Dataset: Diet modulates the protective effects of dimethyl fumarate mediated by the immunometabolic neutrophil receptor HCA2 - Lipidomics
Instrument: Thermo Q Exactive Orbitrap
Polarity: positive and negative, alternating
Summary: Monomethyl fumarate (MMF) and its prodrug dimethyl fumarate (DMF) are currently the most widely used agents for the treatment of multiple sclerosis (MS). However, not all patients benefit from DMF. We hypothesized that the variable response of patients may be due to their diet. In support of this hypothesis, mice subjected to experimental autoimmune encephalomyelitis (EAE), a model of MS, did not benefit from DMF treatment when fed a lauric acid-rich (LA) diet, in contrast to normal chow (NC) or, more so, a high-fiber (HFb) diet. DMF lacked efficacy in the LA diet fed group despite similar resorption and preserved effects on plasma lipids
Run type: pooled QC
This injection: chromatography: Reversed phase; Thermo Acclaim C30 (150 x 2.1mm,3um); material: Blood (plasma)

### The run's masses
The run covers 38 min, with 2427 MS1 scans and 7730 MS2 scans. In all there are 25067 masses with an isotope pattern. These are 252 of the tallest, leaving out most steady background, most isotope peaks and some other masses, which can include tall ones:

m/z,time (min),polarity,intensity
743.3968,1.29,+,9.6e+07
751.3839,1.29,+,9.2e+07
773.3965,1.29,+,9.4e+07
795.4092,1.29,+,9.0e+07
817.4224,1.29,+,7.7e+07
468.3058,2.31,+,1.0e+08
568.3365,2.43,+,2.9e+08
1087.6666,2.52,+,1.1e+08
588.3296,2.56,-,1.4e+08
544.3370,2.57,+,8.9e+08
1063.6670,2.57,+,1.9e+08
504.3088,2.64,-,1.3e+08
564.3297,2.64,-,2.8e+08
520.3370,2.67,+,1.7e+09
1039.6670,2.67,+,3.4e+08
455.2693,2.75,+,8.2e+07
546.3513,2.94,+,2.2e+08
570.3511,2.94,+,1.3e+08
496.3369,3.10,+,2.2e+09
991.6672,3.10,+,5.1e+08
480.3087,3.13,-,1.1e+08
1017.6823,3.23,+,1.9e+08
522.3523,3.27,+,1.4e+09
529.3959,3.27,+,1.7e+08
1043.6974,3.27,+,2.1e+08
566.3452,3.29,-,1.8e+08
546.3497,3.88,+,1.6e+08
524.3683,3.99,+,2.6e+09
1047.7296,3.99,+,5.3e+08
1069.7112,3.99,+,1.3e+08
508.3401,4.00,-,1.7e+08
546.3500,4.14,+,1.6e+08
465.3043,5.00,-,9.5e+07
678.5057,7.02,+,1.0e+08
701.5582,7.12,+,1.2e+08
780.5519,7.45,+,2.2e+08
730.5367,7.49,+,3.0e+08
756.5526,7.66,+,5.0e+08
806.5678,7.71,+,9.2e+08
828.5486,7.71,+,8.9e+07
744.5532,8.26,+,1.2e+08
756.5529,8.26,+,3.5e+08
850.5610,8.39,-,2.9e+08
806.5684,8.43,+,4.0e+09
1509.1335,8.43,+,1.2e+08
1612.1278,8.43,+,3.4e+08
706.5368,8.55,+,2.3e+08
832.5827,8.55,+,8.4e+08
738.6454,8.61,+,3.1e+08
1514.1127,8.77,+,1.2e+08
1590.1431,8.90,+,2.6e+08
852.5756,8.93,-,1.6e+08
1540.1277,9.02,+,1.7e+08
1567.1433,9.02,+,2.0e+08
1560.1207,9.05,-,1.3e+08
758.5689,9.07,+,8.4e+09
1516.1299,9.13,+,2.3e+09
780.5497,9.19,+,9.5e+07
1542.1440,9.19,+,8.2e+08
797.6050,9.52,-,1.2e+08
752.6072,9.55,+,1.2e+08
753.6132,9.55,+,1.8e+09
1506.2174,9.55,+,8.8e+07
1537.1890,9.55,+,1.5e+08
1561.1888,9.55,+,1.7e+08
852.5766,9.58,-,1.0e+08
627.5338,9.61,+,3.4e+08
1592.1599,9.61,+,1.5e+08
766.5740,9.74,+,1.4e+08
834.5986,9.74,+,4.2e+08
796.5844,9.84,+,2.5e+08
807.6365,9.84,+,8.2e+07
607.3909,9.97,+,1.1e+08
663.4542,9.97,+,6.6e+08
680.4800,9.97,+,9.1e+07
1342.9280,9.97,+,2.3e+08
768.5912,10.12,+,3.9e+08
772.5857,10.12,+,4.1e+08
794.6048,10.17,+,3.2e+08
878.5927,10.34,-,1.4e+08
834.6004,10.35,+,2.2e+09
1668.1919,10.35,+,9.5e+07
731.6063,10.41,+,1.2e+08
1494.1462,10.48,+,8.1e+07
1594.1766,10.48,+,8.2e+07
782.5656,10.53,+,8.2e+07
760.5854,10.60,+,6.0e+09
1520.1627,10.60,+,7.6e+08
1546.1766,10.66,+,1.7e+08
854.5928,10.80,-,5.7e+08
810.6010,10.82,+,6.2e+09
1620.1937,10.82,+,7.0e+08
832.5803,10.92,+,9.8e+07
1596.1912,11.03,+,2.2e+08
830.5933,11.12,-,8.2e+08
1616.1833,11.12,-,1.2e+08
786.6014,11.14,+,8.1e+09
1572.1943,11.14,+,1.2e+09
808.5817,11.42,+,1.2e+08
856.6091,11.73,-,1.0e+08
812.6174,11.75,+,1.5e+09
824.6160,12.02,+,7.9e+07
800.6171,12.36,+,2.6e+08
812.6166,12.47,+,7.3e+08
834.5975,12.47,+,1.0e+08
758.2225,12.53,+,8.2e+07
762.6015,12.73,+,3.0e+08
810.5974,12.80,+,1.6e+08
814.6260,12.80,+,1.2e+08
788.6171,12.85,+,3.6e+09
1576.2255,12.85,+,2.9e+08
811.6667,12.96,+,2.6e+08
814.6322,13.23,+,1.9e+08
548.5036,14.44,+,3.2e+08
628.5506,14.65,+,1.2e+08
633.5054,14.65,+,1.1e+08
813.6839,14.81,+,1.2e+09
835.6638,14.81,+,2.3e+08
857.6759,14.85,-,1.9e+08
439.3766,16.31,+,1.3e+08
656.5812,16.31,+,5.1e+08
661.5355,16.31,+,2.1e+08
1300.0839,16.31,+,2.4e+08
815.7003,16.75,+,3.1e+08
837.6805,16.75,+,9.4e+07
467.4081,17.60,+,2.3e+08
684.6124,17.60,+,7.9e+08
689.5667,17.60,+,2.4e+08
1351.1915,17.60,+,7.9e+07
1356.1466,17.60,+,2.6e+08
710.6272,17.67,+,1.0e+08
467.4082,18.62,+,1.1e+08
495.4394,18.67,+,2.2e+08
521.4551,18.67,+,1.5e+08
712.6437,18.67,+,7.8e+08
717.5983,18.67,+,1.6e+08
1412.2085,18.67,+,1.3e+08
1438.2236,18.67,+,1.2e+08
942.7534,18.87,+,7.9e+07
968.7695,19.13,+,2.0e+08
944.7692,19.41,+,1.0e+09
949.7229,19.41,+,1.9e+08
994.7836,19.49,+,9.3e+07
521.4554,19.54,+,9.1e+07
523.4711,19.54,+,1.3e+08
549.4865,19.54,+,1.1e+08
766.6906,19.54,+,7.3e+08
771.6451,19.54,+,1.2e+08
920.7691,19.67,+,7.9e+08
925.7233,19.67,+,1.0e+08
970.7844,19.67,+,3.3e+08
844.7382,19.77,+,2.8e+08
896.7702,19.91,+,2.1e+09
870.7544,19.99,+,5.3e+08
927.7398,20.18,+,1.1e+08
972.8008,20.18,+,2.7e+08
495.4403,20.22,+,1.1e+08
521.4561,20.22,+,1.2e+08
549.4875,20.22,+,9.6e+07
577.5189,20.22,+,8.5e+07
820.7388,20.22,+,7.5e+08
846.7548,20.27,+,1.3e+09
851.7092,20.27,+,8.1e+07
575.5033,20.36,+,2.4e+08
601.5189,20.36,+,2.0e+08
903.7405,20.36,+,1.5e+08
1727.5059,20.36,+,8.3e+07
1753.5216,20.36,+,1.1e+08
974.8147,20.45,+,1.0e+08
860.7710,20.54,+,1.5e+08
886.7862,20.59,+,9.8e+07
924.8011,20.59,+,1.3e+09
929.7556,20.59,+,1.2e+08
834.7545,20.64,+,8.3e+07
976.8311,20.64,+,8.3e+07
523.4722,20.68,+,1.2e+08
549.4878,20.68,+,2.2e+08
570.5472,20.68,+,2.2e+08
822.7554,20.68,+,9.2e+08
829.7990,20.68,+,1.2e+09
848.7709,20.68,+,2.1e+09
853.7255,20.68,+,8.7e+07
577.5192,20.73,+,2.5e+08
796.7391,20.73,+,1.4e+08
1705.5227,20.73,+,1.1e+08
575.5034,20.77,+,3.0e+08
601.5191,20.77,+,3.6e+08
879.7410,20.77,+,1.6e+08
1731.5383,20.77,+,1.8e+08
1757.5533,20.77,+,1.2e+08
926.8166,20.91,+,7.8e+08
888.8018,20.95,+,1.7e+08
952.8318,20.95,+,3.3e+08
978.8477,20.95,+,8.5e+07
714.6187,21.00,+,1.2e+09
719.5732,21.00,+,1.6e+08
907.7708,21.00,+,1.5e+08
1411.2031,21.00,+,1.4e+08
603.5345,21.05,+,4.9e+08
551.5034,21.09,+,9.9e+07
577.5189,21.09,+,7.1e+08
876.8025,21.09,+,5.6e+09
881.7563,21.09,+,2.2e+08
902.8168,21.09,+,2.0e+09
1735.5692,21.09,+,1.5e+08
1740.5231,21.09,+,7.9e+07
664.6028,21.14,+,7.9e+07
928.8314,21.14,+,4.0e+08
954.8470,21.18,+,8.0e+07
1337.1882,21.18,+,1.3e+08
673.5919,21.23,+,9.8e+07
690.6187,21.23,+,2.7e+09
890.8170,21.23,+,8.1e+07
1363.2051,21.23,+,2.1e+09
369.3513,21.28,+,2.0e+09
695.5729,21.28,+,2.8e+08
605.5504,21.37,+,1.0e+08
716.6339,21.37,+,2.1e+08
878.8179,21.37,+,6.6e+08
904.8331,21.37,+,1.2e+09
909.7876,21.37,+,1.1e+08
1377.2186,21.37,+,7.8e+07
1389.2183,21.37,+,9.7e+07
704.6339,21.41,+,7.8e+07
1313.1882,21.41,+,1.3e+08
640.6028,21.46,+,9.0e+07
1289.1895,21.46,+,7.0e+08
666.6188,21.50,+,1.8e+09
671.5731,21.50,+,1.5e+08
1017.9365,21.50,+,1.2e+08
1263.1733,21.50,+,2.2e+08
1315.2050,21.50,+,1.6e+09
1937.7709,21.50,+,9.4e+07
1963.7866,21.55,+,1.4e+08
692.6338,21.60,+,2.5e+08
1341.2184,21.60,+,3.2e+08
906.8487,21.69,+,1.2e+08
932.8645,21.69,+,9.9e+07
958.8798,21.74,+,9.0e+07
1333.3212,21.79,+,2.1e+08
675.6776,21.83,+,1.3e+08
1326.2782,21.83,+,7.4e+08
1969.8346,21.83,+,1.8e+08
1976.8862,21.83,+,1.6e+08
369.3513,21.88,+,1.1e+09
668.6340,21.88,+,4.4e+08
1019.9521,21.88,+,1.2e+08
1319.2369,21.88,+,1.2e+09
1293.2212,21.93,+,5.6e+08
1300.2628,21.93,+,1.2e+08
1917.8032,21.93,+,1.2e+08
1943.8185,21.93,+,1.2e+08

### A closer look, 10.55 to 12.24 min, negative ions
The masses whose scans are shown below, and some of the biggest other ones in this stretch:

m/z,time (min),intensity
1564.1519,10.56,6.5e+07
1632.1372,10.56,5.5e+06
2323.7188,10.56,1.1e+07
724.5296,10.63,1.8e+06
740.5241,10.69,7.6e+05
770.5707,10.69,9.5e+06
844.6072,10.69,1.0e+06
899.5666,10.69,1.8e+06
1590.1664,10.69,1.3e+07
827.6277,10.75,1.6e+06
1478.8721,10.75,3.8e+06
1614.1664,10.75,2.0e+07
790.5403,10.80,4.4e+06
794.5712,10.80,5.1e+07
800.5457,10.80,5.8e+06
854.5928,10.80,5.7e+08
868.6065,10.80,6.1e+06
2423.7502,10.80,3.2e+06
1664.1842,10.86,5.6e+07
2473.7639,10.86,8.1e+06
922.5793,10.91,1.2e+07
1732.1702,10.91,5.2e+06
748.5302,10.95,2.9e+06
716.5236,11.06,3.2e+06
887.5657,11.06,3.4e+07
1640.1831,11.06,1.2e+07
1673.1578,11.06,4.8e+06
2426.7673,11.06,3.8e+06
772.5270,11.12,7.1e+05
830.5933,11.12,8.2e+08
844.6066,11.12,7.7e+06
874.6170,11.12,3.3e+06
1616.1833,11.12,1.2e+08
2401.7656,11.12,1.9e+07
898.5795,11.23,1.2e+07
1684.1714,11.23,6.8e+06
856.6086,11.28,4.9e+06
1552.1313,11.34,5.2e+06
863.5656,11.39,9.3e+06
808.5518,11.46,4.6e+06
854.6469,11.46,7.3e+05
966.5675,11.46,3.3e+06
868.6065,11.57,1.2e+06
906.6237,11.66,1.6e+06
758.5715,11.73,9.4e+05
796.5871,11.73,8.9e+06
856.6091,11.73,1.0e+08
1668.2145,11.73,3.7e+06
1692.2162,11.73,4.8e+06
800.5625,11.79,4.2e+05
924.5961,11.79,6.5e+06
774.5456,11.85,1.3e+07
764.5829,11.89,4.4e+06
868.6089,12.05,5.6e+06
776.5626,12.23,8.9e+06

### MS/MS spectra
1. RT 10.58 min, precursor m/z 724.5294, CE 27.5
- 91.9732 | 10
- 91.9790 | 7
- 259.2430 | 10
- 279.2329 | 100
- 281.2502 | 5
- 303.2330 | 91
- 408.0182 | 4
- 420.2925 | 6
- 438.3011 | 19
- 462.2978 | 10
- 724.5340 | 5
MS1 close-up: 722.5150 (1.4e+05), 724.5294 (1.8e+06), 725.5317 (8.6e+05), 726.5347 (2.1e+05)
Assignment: C41H75NO7P-; most likely C41H76NO7P as [M-H]-. No structure assigned. Likely class: Glycerophospholipids.
Assigned peaks: 724.5340: C41H75NO7P- (precursor) | 462.2978: C23H45NO6P- | 438.3011: C21H45NO6P- | 420.2925: C21H43NO5P- | 303.2330: C20H31O2- | 281.2502: C18H33O2- | 279.2329: C18H31O2- | 259.2430: C19H31-

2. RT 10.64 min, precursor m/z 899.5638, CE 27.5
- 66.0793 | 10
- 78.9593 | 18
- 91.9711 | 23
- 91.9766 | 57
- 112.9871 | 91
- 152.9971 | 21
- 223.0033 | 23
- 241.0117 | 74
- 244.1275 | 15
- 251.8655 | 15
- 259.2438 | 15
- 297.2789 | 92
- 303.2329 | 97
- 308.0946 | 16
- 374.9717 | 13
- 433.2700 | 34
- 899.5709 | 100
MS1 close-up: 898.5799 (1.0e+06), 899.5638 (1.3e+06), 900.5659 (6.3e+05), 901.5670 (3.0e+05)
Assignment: phosphatidylinositol; PI 19:0_20:4; C48H85O13P; [M-H]-.
Assigned peaks: 899.5709: C48H84O13P- (precursor) | 303.2329: C20H31O2- | 297.2789: C19H37O2- | 259.2438: C19H31- | 241.0117: C6H10O8P- | 152.9971: C3H6O5P- | 112.9871: C4HO4- | 78.9593: O3P-

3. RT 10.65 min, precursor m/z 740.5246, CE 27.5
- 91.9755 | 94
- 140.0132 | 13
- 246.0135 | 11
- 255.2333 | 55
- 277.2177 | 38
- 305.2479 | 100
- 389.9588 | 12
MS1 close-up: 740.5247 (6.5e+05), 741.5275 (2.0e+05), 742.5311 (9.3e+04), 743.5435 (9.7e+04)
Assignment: PE 16:0_20:3, C41H76NO8P, [M-H]-; phosphatidylethanolamine by its class-specific fragments. Chain lengths come from the fragments; sn-positions and double-bond positions are open.
Assigned peaks: 305.2479: C20H33O2- | 277.2177: C18H29O2- | 255.2333: C16H31O2- | 140.0132: C2H7NO4P-

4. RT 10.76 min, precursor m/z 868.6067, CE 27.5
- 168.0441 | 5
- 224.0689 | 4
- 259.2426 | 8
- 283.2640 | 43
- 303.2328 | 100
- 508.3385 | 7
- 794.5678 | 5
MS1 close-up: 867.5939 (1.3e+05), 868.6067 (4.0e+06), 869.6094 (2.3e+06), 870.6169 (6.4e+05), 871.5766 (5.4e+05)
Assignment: Level 3: PC 18:0_20:4 | C46H84NO8P | [M+CH3COO]-. Double-bond positions are not determined.
Assigned peaks: 794.5678: C45H81NO8P- loss of C3H6O2 | 508.3385: C25H51NO7P- | 303.2328: C20H31O2- | 283.2640: C18H35O2- | 259.2426: C19H31- | 224.0689: C7H15NO5P- | 168.0441: C4H11NO4P-

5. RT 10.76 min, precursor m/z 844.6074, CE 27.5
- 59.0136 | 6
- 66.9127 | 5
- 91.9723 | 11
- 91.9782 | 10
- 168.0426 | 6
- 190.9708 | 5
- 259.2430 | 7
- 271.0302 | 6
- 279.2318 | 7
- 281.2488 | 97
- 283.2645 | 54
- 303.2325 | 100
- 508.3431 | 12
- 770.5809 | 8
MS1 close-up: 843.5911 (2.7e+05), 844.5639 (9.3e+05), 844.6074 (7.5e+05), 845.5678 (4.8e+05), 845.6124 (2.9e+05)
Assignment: C46H87NO10P-; most likely C45H86NO8P as [M+HCOO]-. No structure assigned. Likely class: Glycerophospholipids. The spectrum may be mixed.
Assigned peaks: 508.3431: C25H51NO7P- | 303.2325: C20H31O2- | 283.2645: C18H35O2- | 281.2488: C18H33O2- | 279.2318: C18H31O2- | 259.2430: C19H31- | 168.0426: C4H11NO4P- | 59.0136: C2H3O2-

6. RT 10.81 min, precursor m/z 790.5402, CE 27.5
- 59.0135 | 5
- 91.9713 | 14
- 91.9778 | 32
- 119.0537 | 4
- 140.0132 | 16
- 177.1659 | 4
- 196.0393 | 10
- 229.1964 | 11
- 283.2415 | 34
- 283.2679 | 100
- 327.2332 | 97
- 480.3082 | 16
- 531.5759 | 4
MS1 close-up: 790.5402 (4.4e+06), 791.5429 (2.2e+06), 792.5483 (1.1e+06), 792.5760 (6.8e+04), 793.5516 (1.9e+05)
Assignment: Lipid: PE 18:0_22:6 (C45H78NO8P, [M-H]-).
Assigned peaks: 480.3082: C23H47NO7P- | 229.1964: C17H25- | 196.0393: C5H11NO5P- | 177.1659: C13H21- | 140.0132: C2H7NO4P- | 59.0135: C2H3O2-

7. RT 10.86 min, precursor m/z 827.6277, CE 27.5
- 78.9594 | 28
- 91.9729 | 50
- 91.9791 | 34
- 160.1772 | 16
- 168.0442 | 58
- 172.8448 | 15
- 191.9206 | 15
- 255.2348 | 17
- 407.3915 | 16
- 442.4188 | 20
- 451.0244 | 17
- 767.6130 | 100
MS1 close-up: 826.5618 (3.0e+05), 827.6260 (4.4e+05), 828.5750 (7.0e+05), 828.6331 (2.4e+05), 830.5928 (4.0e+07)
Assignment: Fragments are those of a sphingomyelin. Mass fits SM 40:3;O2, C45H87N2O6P, as [M+HCOO]-. Sum composition; the individual chains are not resolved.
Assigned peaks: 767.6130: C44H84N2O6P- loss of C2H4O2 | 407.3915: C27H51O2- | 255.2348: C16H31O2- | 168.0442: C4H11NO4P- | 78.9594: O3P-

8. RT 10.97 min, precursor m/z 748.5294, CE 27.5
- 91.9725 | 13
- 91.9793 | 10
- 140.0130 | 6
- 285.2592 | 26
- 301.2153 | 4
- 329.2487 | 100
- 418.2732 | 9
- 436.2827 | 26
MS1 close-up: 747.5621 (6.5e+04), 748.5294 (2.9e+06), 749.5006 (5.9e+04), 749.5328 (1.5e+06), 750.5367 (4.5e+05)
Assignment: C43H75NO7P-; most likely C43H76NO7P as [M-H]-. No structure assigned. Likely class: Glycerophospholipids.
Assigned peaks: 436.2827: C21H43NO6P- | 418.2732: C21H41NO5P- | 329.2487: C22H33O2- | 285.2592: C21H33- | 140.0130: C2H7NO4P-

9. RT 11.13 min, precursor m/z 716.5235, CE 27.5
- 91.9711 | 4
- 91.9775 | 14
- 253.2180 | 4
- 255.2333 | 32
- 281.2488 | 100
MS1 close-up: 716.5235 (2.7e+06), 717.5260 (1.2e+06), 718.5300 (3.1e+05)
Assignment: Level 3: PE 16:0_18:1 | C39H76NO8P | [M-H]-.
Assigned peaks: 281.2488: C18H33O2- | 255.2333: C16H31O2- | 253.2180: C16H29O2-

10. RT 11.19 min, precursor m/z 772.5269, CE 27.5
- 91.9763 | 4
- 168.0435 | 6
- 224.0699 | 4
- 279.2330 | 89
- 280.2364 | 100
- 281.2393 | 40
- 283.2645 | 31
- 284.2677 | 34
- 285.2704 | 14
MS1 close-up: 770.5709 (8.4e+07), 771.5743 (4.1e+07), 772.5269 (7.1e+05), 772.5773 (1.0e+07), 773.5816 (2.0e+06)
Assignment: Tentative composition C43H76NNaO7P-. This ion alone may not settle the call. The spectrum may be mixed.
Assigned peaks: 283.2645: C18H35O2-

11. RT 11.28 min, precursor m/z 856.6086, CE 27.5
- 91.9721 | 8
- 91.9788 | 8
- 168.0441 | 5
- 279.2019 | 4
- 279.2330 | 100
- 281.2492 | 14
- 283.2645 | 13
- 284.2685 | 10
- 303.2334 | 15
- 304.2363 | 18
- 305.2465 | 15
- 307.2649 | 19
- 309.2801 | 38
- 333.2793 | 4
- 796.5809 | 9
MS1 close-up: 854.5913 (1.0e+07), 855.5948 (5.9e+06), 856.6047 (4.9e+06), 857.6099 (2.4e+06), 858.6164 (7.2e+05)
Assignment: phosphatidylcholine; PC 38:3; C46H86NO8P; [M+HCOO]-.
Assigned peaks: 333.2793: C22H37O2- | 309.2801: C20H37O2- | 307.2649: C20H35O2- | 303.2334: C20H31O2- | 283.2645: C18H35O2- | 281.2492: C18H33O2- | 279.2330: C18H31O2- | 168.0441: C4H11NO4P-

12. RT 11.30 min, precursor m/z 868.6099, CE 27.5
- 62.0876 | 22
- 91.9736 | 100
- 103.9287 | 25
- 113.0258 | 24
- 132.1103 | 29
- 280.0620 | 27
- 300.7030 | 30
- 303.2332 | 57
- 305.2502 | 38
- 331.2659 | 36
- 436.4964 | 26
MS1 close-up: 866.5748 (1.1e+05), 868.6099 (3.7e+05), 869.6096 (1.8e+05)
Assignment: Composition C48H87NO10P-; not identified further. A better scan would help confirm this. Some main peaks are unassigned, so the spectrum may be mixed.

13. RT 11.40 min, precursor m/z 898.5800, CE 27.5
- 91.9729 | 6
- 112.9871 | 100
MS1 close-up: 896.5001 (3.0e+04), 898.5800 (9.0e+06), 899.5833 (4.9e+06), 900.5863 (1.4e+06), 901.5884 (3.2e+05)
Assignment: Composition C46H86NNaO12P-; not identified further. This ion alone may not settle the call.

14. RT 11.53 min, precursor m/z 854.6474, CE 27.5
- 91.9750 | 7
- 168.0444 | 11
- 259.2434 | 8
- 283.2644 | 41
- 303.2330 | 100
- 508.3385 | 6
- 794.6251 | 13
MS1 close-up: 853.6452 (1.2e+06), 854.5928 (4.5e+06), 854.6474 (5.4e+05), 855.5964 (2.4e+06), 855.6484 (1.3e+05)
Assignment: Probably SM 42:4;O2, C47H89N2O6P, as [M+HCOO]-. What was isolated is the M+1 isotope of that ion. The spectrum may be mixed.

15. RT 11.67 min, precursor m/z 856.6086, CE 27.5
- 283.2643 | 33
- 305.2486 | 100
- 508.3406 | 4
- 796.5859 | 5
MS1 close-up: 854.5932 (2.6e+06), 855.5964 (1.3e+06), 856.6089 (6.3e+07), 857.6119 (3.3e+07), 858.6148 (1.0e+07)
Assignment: Fragments are those of a phosphatidylcholine. Mass fits PC 18:0_20:3, C46H86NO8P, as [M+HCOO]-. Chain lengths come from the fragments; sn-positions and double-bond positions are open.
Assigned peaks: 796.5859: C45H83NO8P- loss of C2H4O2 | 508.3406: C25H51NO7P- | 305.2486: C20H33O2- | 283.2643: C18H35O2-

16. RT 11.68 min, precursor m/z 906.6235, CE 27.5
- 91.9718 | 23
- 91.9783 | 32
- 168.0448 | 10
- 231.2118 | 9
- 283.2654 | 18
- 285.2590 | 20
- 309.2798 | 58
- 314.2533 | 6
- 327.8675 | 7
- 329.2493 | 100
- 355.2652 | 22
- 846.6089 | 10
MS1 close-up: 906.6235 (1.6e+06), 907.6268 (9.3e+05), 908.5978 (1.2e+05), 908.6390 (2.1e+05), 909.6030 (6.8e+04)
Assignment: Fragments are those of a phosphatidylcholine. Mass fits PC 20:1_22:5, C50H88NO8P, as [M+HCOO]-.
Assigned peaks: 329.2493: C22H33O2- | 309.2798: C20H37O2- | 285.2590: C21H33- | 283.2654: C18H35O2- | 231.2118: C17H27-

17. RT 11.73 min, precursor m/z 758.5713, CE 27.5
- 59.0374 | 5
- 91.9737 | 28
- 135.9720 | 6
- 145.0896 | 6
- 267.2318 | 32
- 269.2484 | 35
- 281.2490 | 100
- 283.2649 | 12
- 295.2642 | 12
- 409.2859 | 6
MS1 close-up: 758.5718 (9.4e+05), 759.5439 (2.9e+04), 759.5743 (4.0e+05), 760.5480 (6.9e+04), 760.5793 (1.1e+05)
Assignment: C42H81NO8P-; most likely C42H82NO8P as [M-H]-. No structure assigned. Likely class: Glycerophospholipids.
Assigned peaks: 295.2642: C19H35O2- | 283.2649: C18H35O2- | 281.2490: C18H33O2- | 269.2484: C17H33O2- | 267.2318: C17H31O2-

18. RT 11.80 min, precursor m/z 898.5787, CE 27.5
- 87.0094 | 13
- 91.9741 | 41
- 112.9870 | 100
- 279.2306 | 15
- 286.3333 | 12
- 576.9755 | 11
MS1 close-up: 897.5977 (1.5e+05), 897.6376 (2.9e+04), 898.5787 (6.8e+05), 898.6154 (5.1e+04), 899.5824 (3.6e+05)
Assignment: Tentative composition C46H86NNaO12P-. This ion alone may not settle the call.
Assigned peaks: 279.2306: C16H32NaO2- | 112.9870: C2H2NaO4- | 87.0094: C3H3O3-

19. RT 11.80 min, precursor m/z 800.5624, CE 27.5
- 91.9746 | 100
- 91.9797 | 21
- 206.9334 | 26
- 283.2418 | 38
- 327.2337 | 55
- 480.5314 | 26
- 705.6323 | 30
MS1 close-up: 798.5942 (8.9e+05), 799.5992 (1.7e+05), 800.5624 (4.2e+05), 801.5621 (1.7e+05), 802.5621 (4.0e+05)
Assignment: Tentative composition C47H79NO7P-. A better scan would help confirm this.

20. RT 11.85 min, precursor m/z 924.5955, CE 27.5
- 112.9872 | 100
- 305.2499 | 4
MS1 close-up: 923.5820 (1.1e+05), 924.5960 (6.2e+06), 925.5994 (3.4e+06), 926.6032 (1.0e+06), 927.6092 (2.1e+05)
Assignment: Elutes with scan 15, and the two masses fit one molecule, C46H86NO8P, as [M+HCOO]- there and [M+HCOO+HCOONa]- here. Without that clue: Tentative composition C50H87NO12P-. A better scan would help confirm this.
Assigned peaks: 305.2499: C20H33O2- | 112.9872: C4HO4-

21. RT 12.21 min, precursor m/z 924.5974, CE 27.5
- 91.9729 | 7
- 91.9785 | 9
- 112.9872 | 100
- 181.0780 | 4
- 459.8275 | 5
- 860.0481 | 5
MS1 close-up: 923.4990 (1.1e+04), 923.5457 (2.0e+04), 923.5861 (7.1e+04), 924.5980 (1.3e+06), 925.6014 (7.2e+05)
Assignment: This mass peaks at the same time as that of scan 15, and the two masses fit one molecule, C46H86NO8P, as [M+HCOO]- there and [M+HCOO+HCOONa]- here. That would make the ion C48H88NNaO12P-.

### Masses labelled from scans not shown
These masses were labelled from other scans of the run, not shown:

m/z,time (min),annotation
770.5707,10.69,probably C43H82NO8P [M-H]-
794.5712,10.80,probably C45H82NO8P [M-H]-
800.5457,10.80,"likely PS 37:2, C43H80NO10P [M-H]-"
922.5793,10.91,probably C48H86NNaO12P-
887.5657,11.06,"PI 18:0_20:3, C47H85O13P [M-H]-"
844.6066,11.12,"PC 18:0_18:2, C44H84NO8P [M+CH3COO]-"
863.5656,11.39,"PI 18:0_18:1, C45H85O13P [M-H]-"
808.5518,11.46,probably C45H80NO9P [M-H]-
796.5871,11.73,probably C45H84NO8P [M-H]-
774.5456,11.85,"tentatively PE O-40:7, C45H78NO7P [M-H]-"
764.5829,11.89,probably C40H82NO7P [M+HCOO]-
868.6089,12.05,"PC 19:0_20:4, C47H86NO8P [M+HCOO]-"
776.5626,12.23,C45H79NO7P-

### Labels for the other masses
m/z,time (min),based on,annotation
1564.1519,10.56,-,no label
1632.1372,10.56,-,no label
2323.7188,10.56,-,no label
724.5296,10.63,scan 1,probably C41H76NO7P [M-H]-
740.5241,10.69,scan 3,"PE 16:0_20:3, C41H76NO8P [M-H]-"
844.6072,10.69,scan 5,probably C45H86NO8P [M+HCOO]- (the spectrum may be mixed)
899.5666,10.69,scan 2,"PI 19:0_20:4, C48H85O13P [M-H]-"
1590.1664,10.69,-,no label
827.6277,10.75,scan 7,"SM 40:3;O2, C45H87N2O6P [M+HCOO]-"
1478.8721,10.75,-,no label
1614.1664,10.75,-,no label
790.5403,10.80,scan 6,"PE 18:0_22:6, C45H78NO8P [M-H]-"
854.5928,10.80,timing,probably [M+HCOO]- of the molecule that gives 868.6065 (PC 18:0_20:4)
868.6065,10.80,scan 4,"PC 18:0_20:4, C46H84NO8P [M+CH3COO]-"
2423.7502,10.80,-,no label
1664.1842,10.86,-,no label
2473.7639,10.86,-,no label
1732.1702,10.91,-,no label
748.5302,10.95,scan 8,probably C43H76NO7P [M-H]-
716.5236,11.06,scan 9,"PE 16:0_18:1, C39H76NO8P [M-H]-"
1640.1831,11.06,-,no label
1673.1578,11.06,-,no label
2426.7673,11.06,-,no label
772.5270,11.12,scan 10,tentatively C43H76NNaO7P- (the spectrum may be mixed)
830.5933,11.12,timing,probably [M+HCOO]- of the molecule that gives 844.6066 (PC 18:0_18:2)
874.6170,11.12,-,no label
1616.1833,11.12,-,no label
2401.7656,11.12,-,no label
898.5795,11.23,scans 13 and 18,probably C46H86NNaO12P-
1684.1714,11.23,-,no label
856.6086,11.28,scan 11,"PC 38:3, C46H86NO8P [M+HCOO]-"
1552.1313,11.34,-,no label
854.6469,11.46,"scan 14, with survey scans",probably an isotope peak of 853.6447
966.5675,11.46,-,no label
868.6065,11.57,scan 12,probably C48H87NO10P- (the spectrum may be mixed)
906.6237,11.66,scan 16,"PC 20:1_22:5, C50H88NO8P [M+HCOO]-"
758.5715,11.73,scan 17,probably C42H82NO8P [M-H]-
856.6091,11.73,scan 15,"PC 18:0_20:3, C46H86NO8P [M+HCOO]-"
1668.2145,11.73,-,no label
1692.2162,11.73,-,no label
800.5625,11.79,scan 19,tentatively C47H79NO7P-
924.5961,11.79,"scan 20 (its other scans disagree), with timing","tentatively C50H87NO12P-, though it may just be [M+HCOO+HCOONa]- of the molecule that gives 856.6091 (PC 18:0_20:3)"

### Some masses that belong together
- At 10.80 min, 2 masses probably come from one molecule, PC 18:0_20:4 (C46H84NO8P): 868.6065 [M+CH3COO]- and 854.5928 [M+HCOO]-.
- At 11.12 min, 2 masses probably come from one molecule, PC 18:0_18:2 (C44H84NO8P): 844.6066 [M+CH3COO]- and 830.5933 [M+HCOO]-.